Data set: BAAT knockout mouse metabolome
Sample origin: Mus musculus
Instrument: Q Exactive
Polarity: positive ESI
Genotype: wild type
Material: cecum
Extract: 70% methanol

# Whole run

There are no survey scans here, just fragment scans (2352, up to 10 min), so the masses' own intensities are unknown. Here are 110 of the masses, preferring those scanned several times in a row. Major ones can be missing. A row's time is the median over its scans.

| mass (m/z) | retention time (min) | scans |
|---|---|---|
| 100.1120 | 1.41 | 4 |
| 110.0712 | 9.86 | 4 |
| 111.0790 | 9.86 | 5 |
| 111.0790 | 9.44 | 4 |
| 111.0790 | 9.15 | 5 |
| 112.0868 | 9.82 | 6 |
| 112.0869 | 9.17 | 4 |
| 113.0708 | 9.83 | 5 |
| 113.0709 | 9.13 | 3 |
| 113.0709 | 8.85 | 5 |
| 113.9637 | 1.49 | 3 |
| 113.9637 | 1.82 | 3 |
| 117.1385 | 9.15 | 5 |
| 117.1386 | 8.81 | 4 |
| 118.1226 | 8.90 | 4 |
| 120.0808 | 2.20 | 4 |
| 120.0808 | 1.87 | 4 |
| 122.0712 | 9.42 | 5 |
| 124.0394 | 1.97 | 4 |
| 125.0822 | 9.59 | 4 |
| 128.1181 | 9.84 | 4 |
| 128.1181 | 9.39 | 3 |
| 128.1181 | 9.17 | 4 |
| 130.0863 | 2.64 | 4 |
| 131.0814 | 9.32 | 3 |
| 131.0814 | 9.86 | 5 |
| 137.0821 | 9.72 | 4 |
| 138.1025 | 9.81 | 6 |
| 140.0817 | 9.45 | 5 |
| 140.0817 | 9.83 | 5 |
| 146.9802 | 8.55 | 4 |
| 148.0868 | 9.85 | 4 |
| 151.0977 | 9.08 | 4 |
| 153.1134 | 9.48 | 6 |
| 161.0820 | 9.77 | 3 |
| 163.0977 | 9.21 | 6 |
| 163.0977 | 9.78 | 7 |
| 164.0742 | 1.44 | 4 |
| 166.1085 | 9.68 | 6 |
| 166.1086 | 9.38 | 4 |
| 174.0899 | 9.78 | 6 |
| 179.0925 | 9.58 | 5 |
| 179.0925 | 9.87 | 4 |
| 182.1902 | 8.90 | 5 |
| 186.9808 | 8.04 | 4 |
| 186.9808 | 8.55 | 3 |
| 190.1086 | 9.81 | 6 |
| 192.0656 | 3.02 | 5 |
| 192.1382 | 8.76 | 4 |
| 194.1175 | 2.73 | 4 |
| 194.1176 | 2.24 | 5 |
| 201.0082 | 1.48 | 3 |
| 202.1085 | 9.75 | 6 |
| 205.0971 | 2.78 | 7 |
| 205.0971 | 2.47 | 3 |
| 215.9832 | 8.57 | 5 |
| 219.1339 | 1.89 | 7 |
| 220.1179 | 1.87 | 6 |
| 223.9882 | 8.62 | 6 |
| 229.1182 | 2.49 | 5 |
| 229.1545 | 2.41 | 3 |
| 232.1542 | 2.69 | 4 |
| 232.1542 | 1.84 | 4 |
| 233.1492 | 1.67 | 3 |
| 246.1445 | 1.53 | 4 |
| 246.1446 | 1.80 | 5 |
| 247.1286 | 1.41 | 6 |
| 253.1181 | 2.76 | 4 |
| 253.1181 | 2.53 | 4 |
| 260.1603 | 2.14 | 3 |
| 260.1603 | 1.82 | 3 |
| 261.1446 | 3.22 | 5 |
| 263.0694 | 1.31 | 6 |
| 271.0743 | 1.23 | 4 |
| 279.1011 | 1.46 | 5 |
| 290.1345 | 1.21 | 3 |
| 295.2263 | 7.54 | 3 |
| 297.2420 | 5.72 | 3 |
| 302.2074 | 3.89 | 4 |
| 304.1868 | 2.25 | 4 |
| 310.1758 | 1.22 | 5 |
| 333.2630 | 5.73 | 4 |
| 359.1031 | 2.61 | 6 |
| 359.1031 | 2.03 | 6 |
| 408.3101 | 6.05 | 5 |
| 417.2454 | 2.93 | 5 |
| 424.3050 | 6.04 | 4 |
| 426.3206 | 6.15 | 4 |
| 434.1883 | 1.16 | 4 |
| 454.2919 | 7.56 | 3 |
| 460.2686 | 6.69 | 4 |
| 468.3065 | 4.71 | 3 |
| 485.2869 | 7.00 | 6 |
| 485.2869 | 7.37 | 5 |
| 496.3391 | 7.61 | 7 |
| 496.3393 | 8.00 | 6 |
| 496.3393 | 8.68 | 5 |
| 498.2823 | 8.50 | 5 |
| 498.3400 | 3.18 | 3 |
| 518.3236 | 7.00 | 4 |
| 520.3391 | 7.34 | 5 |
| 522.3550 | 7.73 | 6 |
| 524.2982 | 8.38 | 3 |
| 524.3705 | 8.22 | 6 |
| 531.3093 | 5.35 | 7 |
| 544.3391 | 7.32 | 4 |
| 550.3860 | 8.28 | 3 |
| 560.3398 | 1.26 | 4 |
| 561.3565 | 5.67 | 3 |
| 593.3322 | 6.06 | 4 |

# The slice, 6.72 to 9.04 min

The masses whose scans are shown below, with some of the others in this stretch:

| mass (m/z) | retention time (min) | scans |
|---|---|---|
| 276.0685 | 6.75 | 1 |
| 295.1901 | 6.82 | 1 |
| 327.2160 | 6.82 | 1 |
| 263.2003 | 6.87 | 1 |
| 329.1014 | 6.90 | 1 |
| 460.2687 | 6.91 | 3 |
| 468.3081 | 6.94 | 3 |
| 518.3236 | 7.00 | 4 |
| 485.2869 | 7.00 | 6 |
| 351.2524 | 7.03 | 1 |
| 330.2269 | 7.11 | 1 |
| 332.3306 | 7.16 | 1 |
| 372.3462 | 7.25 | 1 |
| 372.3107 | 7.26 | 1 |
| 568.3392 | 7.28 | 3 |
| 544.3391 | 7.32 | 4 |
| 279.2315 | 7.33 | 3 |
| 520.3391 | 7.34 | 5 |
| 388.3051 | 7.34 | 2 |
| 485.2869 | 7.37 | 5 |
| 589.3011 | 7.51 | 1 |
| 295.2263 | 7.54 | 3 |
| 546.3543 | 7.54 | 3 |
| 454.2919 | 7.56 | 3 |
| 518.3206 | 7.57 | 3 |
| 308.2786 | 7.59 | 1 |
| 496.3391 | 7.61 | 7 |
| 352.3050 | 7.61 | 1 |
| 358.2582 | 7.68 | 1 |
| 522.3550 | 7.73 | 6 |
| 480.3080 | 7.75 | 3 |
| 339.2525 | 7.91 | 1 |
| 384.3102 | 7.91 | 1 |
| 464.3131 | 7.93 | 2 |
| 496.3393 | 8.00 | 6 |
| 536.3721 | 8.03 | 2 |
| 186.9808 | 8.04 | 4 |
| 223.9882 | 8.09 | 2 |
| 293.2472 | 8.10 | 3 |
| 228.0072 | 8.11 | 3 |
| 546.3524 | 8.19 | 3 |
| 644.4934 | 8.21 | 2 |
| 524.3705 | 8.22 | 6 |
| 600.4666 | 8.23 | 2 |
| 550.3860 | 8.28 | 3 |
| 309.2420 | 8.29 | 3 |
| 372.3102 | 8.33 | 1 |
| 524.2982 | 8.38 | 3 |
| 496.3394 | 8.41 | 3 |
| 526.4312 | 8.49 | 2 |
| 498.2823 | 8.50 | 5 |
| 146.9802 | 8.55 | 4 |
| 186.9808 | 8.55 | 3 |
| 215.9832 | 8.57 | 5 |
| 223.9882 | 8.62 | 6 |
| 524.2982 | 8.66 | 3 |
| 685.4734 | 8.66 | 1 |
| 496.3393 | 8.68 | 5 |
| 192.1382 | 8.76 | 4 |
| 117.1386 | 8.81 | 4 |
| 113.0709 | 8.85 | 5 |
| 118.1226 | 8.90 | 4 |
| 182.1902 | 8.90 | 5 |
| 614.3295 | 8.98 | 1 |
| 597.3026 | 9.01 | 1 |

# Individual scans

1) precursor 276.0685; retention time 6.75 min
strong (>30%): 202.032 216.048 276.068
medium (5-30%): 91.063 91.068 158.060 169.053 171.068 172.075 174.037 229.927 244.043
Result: Composition C14H14NO3S+; not identified further. Confidence 0.99.
Peaks:
  158.060 C10H8NO+
  169.053 C11H7NO+•
  171.068 C11H9NO+•
  172.075 C11H10NO+
  174.037 C10H8NS+
  202.032 C11H8NOS+ (C3H6O2 lost)
  216.048 C12H10NOS+ (C2H4O2 lost)
  244.043 C13H10NO2S+ (CH4O lost)
  276.068 C14H14NO3S+ precursor

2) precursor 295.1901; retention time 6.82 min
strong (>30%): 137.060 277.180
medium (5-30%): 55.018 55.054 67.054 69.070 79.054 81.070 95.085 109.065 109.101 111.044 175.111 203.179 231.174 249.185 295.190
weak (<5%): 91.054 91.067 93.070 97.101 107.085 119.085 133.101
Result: Composition C17H27O4+; not identified further. Confidence 1.00.
Peaks:
  55.018 C3H3O+
  55.054 C4H7+
  67.054 C5H7+
  69.070 C5H9+
  79.054 C6H7+
  81.070 C6H9+
  91.054 C7H7+
  93.070 C7H9+
  95.085 C7H11+
  97.101 C7H13+
  107.085 C8H11+
  109.065 C7H9O+
  109.101 C8H13+
  111.044 C6H7O2+
  119.085 C9H11+
  133.101 C10H13+
  137.060 C8H9O2+
  175.111 C12H15O+
  203.179 C15H23+ (C2H4O4 lost)
  231.174 C16H23O+ (CH2O2 + H2O lost)
  249.185 C16H25O2+ (CH2O2 lost)
  277.180 C17H25O3+ (H2O lost)
  295.190 C17H27O4+ precursor

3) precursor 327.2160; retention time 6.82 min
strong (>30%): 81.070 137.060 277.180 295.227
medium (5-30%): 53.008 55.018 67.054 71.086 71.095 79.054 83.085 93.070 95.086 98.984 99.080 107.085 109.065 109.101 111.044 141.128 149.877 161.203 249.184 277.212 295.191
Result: Best ion formula, uncertain: C18H31O5+. Confidence 0.54.
Possible structures for C18H30O5 [M+H]+ (probability):
  COC(=O)CCCCCCCCCCC1(O)OC(=O)C(C)=C1C: 0.15
  not listed: 0.85
Peaks:
  55.018 C3H3O+
  67.054 C5H7+
  71.086 C5H11+
  79.054 C6H7+
  81.070 C6H9+
  83.085 C6H11+
  93.070 C7H9+
  95.086 C7H11+
  99.080 C6H11O+
  107.085 C8H11+
  109.065 C7H9O+
  109.101 C8H13+
  111.044 C6H7O2+
  137.060 C8H9O2+
  141.128 C9H17O+
  249.184 C16H25O2+ (C2H6O3 lost)
  277.180 C17H25O3+
  295.191 C17H27O4+ (CH4O lost)

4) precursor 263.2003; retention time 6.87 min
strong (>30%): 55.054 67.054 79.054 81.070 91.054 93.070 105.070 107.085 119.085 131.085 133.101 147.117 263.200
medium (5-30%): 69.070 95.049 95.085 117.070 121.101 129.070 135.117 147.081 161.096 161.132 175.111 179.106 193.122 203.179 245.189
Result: Composition C17H27O2+; not identified further. Confidence 1.00.
Peaks:
  55.054 C4H7+
  67.054 C5H7+
  69.070 C5H9+
  79.054 C6H7+
  81.070 C6H9+
  91.054 C7H7+
  93.070 C7H9+
  95.049 C6H7O+
  95.085 C7H11+
  105.070 C8H9+
  107.085 C8H11+
  117.070 C9H9+
  119.085 C9H11+
  121.101 C9H13+
  129.070 C10H9+
  131.085 C10H11+
  133.101 C10H13+
  135.117 C10H15+
  147.081 C10H11O+
  147.117 C11H15+
  161.096 C11H13O+
  161.132 C12H17+
  175.111 C12H15O+ (C5H12O lost)
  179.106 C11H15O2+ (C6H12 lost)
  193.122 C12H17O2+ (C5H10 lost)
  203.179 C15H23+ (C2H4O2 lost)
  245.189 C17H25O+ (H2O lost)
  263.200 C17H27O2+ precursor

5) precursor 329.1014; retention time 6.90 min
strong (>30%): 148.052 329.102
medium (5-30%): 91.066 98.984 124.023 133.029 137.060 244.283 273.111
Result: Best ion formula, uncertain: C18H17O6+. Confidence 0.73.
Possible structures (probability):
  COc1ccc(CC2COc3c(ccc4c3OCO4)C2=O)cc1O as [M+H]+: 0.16
  COc1cc(CC2COc3c(ccc4c3OCO4)C2=O)ccc1O as [M+H]+: 0.13
  COc1cc(CCc2cc(=O)c3c(O)cc(O)cc3o2)ccc1O as [M+H]+: 0.06
  COc1ccc(CC2COc3cc(OC)c(O)c(O)c3C2=O)cc1O as [M+H-H2O]+: 0.03
  not listed: 0.62
Peaks:
  133.029 C8H5O2+
  137.060 C8H9O2+
  148.052 C9H8O2+•
  273.111 C16H17O4+ (C2O2 lost)
  329.102 C18H17O6+ precursor

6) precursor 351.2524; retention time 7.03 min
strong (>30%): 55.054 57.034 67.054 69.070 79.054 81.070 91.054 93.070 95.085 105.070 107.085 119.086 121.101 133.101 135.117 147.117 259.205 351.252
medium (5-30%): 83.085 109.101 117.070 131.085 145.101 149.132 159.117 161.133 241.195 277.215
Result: Composition C21H35O4+; not identified further. Confidence 1.00.
Peaks:
  55.054 C4H7+
  57.034 C3H5O+
  67.054 C5H7+
  69.070 C5H9+
  79.054 C6H7+
  81.070 C6H9+
  83.085 C6H11+
  91.054 C7H7+
  93.070 C7H9+
  95.085 C7H11+
  105.070 C8H9+
  107.085 C8H11+
  109.101 C8H13+
  117.070 C9H9+
  119.086 C9H11+
  121.101 C9H13+
  131.085 C10H11+
  133.101 C10H13+
  135.117 C10H15+
  145.101 C11H13+
  147.117 C11H15+
  149.132 C11H17+
  159.117 C12H15+
  161.133 C12H17+
  241.195 C18H25+
  259.205 C18H27O+ (C3H8O3 lost)
  277.215 C18H29O2+ (C3H6O2 lost)
  351.252 C21H35O4+ precursor

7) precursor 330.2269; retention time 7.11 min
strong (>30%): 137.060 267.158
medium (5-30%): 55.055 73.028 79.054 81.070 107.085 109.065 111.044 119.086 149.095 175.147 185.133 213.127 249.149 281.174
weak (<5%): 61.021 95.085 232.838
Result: Likely formula C17H28O5 ([M+NH4]+, ion C17H32NO5+). Confidence 0.95.
Possible structures for C17H28O5 [M+NH4]+ (probability):
  methyl 9-(2-methoxy-3,4-dimethyl-5-oxofuran-2-yl)nonanoate, COC(=O)CCCCCCCCC1(OC)OC(=O)C(C)=C1C: 0.44
  dimethyl 2-(2-oxocyclododecyl)propanedioate, COC(=O)C(C(=O)OC)C1CCCCCCCCCCC1=O: 0.08
  not listed: 0.48
Peaks:
  55.055 C4H7+
  73.028 C3H5O2+
  79.054 C6H7+
  81.070 C6H9+
  95.085 C7H11+
  107.085 C8H11+
  109.065 C7H9O+
  111.044 C6H7O2+
  119.086 C9H11+
  137.060 C8H9O2+
  175.147 C13H19+
  185.133 C14H17+
  213.127 C15H17O+
  249.149 C15H21O3+
  267.158 C15H23O4+
  281.174 C16H25O4+

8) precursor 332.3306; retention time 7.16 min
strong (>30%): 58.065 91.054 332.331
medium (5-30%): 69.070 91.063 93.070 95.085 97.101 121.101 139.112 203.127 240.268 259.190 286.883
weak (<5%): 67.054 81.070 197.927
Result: [M]+ of C23H42N: Benzyl-dimethyl-tetradecylammonium, CCCCCCCCCCCCCC[N+](C)(C)Cc1ccccc1, or an isomer much like it. Confidence 0.96.
Peaks:
  58.065 C3H8N+
  67.054 C5H7+
  69.070 C5H9+
  81.070 C6H9+
  91.054 C7H7+
  93.070 C7H9+
  95.085 C7H11+
  97.101 C7H13+
  121.101 C9H13+
  240.268 C16H34N+ (C7H8 lost)
  332.331 C23H42N+ precursor

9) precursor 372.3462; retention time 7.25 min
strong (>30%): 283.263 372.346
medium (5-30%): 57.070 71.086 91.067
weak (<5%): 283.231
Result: [M]+ of C22H46NO3; probably 2-hexadecanoyloxyethyl-(2-hydroxyethyl)-dimethylazanium, CCCCCCCCCCCCCCCC(=O)OCC[N+](C)(C)CCO or a near isomer. Confidence 0.71.
Peaks:
  57.070 C4H9+
  71.086 C5H11+
  283.263 C18H35O2+ (C4H11NO lost)
  372.346 C22H46NO3+ precursor

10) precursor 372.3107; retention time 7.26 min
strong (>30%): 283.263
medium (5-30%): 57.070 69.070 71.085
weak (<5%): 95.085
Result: Best ion formula, uncertain: C21H42NO4+. Confidence 0.78.
Peaks:
  57.070 C4H9+
  69.070 C5H9+
  71.085 C5H11+
  95.085 C7H11+
  283.263 C18H35O2+ (C3H7NO2 lost)

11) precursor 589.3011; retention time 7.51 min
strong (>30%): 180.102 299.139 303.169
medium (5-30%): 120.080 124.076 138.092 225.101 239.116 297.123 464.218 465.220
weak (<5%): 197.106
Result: [M+H]+ of C33H40N4O6; a weak lead is C=CC1=C(C)C(Cc2[nH]c(Cc3[nH]c(C=C4NC(=O)C(C)=C4CC)c(C)c3CCC(=O)O)c(CCC(=O)O)c2C)NC1=O or something close to it. Confidence 0.51.
Peaks:
  120.080 C8H10N+
  124.076 C7H10NO+
  138.092 C8H12NO+
  180.102 C10H14NO2+
  197.106 C13H13N2+
  225.101 C14H13N2O+
  297.123 C17H17N2O3+
  299.139 C17H19N2O3+
  303.169 C17H23N2O3+
  464.218 C26H30N3O5+

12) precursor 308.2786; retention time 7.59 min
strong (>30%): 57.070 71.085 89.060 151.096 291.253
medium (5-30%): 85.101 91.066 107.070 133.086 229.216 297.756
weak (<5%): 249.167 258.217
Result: Likely formula C16H34O4 ([M+NH4]+, ion C16H38NO4+). Confidence 0.96. Likely class: Organooxygen compounds.
Possible structures for C16H34O4 [M+NH4]+ (probability):
  2-[2-(2-decoxyethoxy)ethoxy]ethanol, CCCCCCCCCCOCCOCCOCCO: 0.49
  2-[2-[2-(8-methylnonoxy)ethoxy]ethoxy]ethanol, CC(C)CCCCCCCOCCOCCOCCO: 0.14
  2-[2-[2-(3-methylnonoxy)ethoxy]ethoxy]ethanol, CCCCCCC(C)CCOCCOCCOCCO: 0.06
  2-[2-[2-(7-methylnonoxy)ethoxy]ethoxy]ethanol, CCC(C)CCCCCCOCCOCCOCCO: 0.04
  not listed: 0.27
Peaks:
  57.070 C4H9+
  71.085 C5H11+
  85.101 C6H13+
  107.070 C4H11O3+
  151.096 C6H15O4+
  229.216 C14H29O2+
  291.253 C16H35O4+ (NH3 lost)

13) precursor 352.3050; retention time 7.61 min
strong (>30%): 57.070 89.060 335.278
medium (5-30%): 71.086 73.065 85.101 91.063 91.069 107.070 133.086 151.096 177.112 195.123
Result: Likely formula C18H38O5 ([M+NH4]+, ion C18H42NO5+). Confidence 0.95.
Possible structures for C18H38O5 [M+NH4]+ (probability):
  2-[2-[2-(2-decoxyethoxy)ethoxy]ethoxy]ethanol, CCCCCCCCCCOCCOCCOCCOCCO: 0.37
  2-[2-[2-[2-(8-methylnonoxy)ethoxy]ethoxy]ethoxy]ethanol, CC(C)CCCCCCCOCCOCCOCCOCCO: 0.05
  not listed: 0.58
Peaks:
  57.070 C4H9+
  71.086 C5H11+
  73.065 C4H9O+
  85.101 C6H13+
  107.070 C4H11O3+
  151.096 C6H15O4+
  195.123 C8H19O5+
  335.278 C18H39O5+ (NH3 lost)

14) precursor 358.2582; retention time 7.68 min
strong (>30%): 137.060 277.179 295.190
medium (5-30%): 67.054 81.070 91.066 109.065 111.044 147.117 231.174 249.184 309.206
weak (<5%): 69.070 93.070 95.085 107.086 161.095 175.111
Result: Likely formula C19H32O5 ([M+NH4]+, ion C19H36NO5+). Confidence 0.95.
Possible structures for C19H32O5 [M+NH4]+ (probability):
  COC(=O)CCCCCCCCCCC1(OC)OC(=O)C(C)=C1C: 0.38
  not listed: 0.62
Peaks:
  67.054 C5H7+
  69.070 C5H9+
  81.070 C6H9+
  93.070 C7H9+
  95.085 C7H11+
  107.086 C8H11+
  109.065 C7H9O+
  111.044 C6H7O2+
  137.060 C8H9O2+
  147.117 C11H15+
  161.095 C11H13O+
  175.111 C12H15O+
  231.174 C16H23O+
  249.184 C16H25O2+
  277.179 C17H25O3+
  295.190 C17H27O4+
  309.206 C18H29O4+

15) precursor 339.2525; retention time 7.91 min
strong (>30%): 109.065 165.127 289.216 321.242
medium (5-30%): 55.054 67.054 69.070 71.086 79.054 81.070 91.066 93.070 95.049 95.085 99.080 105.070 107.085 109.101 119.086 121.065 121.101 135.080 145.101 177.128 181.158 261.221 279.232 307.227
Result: Likely formula C20H34O4 ([M+H]+, ion C20H35O4+). Confidence 0.97.
Peaks:
  55.054 C4H7+
  67.054 C5H7+
  69.070 C5H9+
  71.086 C5H11+
  79.054 C6H7+
  81.070 C6H9+
  93.070 C7H9+
  95.049 C6H7O+
  95.085 C7H11+
  99.080 C6H11O+
  105.070 C8H9+
  107.085 C8H11+
  109.065 C7H9O+
  109.101 C8H13+
  119.086 C9H11+
  121.065 C8H9O+
  121.101 C9H13+
  135.080 C9H11O+
  145.101 C11H13+
  165.127 C11H17O+
  177.128 C12H17O+
  181.158 C12H21O+
  261.221 C18H29O+ (C2H6O3 lost)
  279.232 C18H31O2+ (C2H4O2 lost)
  289.216 C19H29O2+
  307.227 C19H31O3+ (CH4O lost)
  321.242 C20H33O3+ (H2O lost)

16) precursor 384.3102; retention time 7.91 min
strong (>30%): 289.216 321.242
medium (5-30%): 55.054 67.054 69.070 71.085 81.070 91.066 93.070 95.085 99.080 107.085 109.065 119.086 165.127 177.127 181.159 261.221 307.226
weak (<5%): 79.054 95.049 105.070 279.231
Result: Likely formula C22H38O4 ([M+NH4]+, ion C22H42NO4+). Confidence 0.94.
Peaks:
  55.054 C4H7+
  67.054 C5H7+
  69.070 C5H9+
  71.085 C5H11+
  79.054 C6H7+
  81.070 C6H9+
  93.070 C7H9+
  95.049 C6H7O+
  95.085 C7H11+
  99.080 C6H11O+
  105.070 C8H9+
  107.085 C8H11+
  109.065 C7H9O+
  119.086 C9H11+
  165.127 C11H17O+
  177.127 C12H17O+
  181.159 C12H21O+
  279.231 C18H31O2+
  289.216 C19H29O2+
  307.226 C19H31O3+
  321.242 C20H33O3+

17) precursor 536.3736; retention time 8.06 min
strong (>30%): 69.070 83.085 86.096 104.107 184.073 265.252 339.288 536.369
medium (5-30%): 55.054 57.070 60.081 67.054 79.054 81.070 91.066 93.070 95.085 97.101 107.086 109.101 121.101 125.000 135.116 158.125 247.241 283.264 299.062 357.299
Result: Tentative formulas, best first: C34H50NO4+ 0.66. Under C34H50NO4+: fragments: 357.299 C21H41O4+, 339.288 C21H39O3+, 283.264 C18H35O2+, 265.252 C18H33O+, 247.241 C18H31+, 135.116 C10H15+, 121.101 C9H13+, 109.101 C8H13+, 107.086 C8H11+, 104.107 C5H14NO+, 97.101 C7H13+, 95.085 C7H11+, 93.070 C7H9+, 86.096 C5H12N+, 83.085 C6H11+, 81.070 C6H9+, 79.054 C6H7+, 69.070 C5H9+, 67.054 C5H7+, 60.081 C3H10N+, 57.070 C4H9+, 55.054 C4H7+.

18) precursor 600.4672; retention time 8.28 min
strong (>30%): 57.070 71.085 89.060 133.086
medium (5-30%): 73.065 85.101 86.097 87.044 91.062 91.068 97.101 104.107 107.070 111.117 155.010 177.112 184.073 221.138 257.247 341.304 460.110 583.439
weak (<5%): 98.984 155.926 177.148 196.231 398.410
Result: Composition C30H66NO10+; not identified further. Confidence 1.00. Likely class: Organooxygen compounds.
Peaks:
  57.070 C4H9+
  71.085 C5H11+
  73.065 C4H9O+
  85.101 C6H13+
  87.044 C4H7O2+
  89.060 C4H9O2+
  97.101 C7H13+
  107.070 C4H11O3+
  111.117 C8H15+
  133.086 C6H13O3+
  177.112 C8H17O4+
  177.148 C9H21O3+
  221.138 C10H21O5+
  257.247 C16H33O2+
  583.439 C30H63O10+ (NH3 lost)

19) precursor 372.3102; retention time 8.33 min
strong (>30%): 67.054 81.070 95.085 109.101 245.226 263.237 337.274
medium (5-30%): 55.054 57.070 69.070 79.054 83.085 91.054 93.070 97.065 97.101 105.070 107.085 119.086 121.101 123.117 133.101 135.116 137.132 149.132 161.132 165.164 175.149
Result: Level 3: C21H38O4 | [M+NH4]+ | MG 18:2 or isomer.
Peaks:
  79.054 C6H7+
  81.070 C6H9+
  83.085 C6H11+
  91.054 C7H7+
  93.070 C7H9+
  95.085 C7H11+
  97.065 C6H9O+
  97.101 C7H13+
  105.070 C8H9+
  107.085 C8H11+
  109.101 C8H13+
  119.086 C9H11+
  121.101 C9H13+
  123.117 C9H15+
  133.101 C10H13+
  135.116 C10H15+
  137.132 C10H17+
  149.132 C11H17+
  161.132 C12H17+
  165.164 C12H21+
  175.149 C13H19+
  245.226 C18H29+
  263.237 C18H31O+
  337.274 C21H37O3+ (H2O + NH3 lost)

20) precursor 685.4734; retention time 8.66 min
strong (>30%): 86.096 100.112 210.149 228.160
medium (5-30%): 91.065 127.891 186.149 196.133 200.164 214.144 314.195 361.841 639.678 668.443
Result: Likely formula C35H61N3O9 ([M+NH4]+, ion C35H65N4O9+). Confidence 0.96. Likely class: Peptidomimetics.
Possible structures for C35H61N3O9 [M+NH4]+ (probability):
  Enniatin A1, CCC(C)C1C(=O)OC(C(C)C)C(=O)N(C)C(C(C)CC)C(=O)OC(C(C)C)C(=O)N(C)C(C(C)C)C(=O)OC(C(C)C)C(=O)N1C: 0.10
  CCC(C)C1C(=O)OC(C(C)C)C(=O)N(C)C(CC(C)C)C(=O)OC(C(C)C)C(=O)N(C)C(C(C)C)C(=O)OC(C(C)C)C(=O)N1C: 0.03
  not listed: 0.87
Peaks:
  86.096 C5H12N+
  100.112 C6H14N+
  186.149 C10H20NO2+
  196.133 C11H18NO2+
  200.164 C11H22NO2+
  210.149 C12H20NO2+
  214.144 C11H20NO3+
  228.160 C12H22NO3+
  314.195 C16H28NO5+

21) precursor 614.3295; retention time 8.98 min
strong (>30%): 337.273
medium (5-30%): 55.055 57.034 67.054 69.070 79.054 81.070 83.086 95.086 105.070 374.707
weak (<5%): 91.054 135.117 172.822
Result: Tentatively the lipid LPI 18:2 (C27H49O12P, [M+NH4]+). Confidence 0.57.
Peaks:
  55.055 C4H7+
  57.034 C3H5O+
  67.054 C5H7+
  69.070 C5H9+
  79.054 C6H7+
  81.070 C6H9+
  83.086 C6H11+
  91.054 C7H7+
  95.086 C7H11+
  105.070 C8H9+
  135.117 C10H15+
  337.273 C21H37O3+

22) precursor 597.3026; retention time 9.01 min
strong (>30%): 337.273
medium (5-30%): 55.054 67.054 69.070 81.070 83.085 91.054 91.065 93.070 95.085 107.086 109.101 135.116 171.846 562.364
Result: Appears at about the same time as scan 21, and the two masses fit one molecule, C27H49O12P, as [M+NH4]+ there and [M+H]+ here. Tentatively the lipid LPI 18:2 (C27H49O12P, [M+H]+). Confidence 0.64.
Peaks:
  55.054 C4H7+
  67.054 C5H7+
  69.070 C5H9+
  81.070 C6H9+
  83.085 C6H11+
  91.054 C7H7+
  93.070 C7H9+
  95.085 C7H11+
  107.086 C8H11+
  109.101 C8H13+
  135.116 C10H15+
  337.273 C21H37O3+

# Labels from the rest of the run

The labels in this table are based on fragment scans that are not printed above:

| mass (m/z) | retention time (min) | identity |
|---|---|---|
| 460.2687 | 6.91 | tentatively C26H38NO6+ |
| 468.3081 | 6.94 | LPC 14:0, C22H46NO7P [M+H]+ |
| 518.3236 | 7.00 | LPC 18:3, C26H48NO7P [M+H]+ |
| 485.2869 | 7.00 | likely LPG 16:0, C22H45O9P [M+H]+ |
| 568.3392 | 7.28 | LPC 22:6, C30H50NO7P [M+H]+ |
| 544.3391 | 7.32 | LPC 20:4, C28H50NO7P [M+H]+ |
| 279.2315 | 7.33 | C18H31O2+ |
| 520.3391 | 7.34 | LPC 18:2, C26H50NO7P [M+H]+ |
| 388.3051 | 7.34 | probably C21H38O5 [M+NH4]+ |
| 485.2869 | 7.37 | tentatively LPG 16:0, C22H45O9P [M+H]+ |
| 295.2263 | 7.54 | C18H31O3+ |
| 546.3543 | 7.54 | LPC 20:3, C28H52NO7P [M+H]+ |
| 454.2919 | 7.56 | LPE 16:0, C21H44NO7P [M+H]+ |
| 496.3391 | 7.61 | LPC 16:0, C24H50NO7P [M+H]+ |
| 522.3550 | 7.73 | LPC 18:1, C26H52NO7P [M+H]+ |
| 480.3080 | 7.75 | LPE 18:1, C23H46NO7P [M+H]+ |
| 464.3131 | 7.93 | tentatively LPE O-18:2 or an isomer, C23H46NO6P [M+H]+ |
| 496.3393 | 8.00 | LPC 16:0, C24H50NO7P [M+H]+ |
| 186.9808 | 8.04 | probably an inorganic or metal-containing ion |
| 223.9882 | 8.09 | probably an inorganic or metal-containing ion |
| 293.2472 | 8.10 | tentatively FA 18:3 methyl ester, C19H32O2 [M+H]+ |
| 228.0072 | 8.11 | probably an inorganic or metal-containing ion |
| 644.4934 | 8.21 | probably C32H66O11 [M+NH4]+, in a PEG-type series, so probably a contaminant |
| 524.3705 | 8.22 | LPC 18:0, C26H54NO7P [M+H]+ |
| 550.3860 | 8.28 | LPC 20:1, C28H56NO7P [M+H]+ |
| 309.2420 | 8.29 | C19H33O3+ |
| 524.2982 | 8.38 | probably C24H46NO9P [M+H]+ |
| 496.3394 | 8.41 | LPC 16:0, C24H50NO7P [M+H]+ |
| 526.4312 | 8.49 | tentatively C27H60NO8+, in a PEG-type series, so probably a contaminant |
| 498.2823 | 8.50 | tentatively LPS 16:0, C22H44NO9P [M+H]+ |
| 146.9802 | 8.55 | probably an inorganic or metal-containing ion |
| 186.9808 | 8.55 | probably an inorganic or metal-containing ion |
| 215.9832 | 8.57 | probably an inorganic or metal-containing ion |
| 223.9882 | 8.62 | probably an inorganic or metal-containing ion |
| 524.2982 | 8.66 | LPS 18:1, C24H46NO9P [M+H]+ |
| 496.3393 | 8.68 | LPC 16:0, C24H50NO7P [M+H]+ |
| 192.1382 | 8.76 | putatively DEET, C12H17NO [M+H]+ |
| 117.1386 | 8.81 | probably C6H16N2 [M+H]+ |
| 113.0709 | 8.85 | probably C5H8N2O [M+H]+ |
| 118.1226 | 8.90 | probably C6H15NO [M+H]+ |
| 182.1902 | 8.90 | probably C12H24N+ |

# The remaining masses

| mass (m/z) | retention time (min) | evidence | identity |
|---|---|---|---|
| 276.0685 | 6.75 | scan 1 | C14H14NO3S+ |
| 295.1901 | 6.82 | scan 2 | C17H27O4+ |
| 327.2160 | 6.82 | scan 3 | tentatively C18H31O5+ |
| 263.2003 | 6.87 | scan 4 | C17H27O2+ |
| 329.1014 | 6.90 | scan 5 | tentatively C18H17O6+ |
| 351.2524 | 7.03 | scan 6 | C21H35O4+ |
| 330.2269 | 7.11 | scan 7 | probably C17H28O5 [M+NH4]+ |
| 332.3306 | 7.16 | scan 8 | Benzyl-dimethyl-tetradecylammonium or an isomer, C23H42N [M]+, usually a lab contaminant |
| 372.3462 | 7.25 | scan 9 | likely 2-hexadecanoyloxyethyl-(2-hydroxyethyl)-dimethylazanium or an isomer, C22H46NO3 [M]+ |
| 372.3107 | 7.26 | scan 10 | tentatively C21H42NO4+ |
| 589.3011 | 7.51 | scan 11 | tentatively C=CC1=C(C)C(Cc2[nH]c(Cc3[nH]c(C=C4NC(=O)C(C)=C4CC)c(C)c3CCC(=O)O)c(CCC(=O)O)c2C)NC1=O or an isomer, C33H40N4O6 [M+H]+ |
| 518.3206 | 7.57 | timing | probably [M+Na]+ of the molecule that gives 496.3391 (LPC 16:0) |
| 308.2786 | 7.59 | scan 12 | probably C16H34O4 [M+NH4]+ |
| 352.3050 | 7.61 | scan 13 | probably C18H38O5 [M+NH4]+ |
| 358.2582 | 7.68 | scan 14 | probably C19H32O5 [M+NH4]+ |
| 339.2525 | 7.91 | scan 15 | probably C20H34O4 [M+H]+ |
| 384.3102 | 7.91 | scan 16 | probably C22H38O4 [M+NH4]+ |
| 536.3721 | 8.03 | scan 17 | unlabelled |
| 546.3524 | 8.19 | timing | probably [M+Na]+ of the molecule that gives 524.3705 (LPC 18:0) |
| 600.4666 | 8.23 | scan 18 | C30H66NO10+, in a PEG-type series, so probably a contaminant |
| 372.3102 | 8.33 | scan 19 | tentatively MG 18:2 or an isomer, C21H38O4 [M+NH4]+ |
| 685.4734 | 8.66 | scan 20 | probably C35H61N3O9 [M+NH4]+ |
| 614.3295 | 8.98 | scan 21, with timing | probably [M+NH4]+ of the molecule that gives 597.3026 (tentatively LPI 18:2) |
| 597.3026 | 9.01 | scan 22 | tentatively LPI 18:2, C27H49O12P [M+H]+ |

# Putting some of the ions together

- At 7.61 min, 2 masses probably come from one molecule, LPC 16:0 (C24H50NO7P): 496.3391 [M+H]+ and 518.3206 [M+Na]+.
- At 8.22 min, 2 masses probably come from one molecule, LPC 18:0 (C26H54NO7P): 524.3705 [M+H]+ and 546.3524 [M+Na]+.
- At 9.01 min, 2 masses probably come from one molecule, tentatively LPI 18:2 (C27H49O12P): 597.3026 [M+H]+ and 614.3295 [M+NH4]+.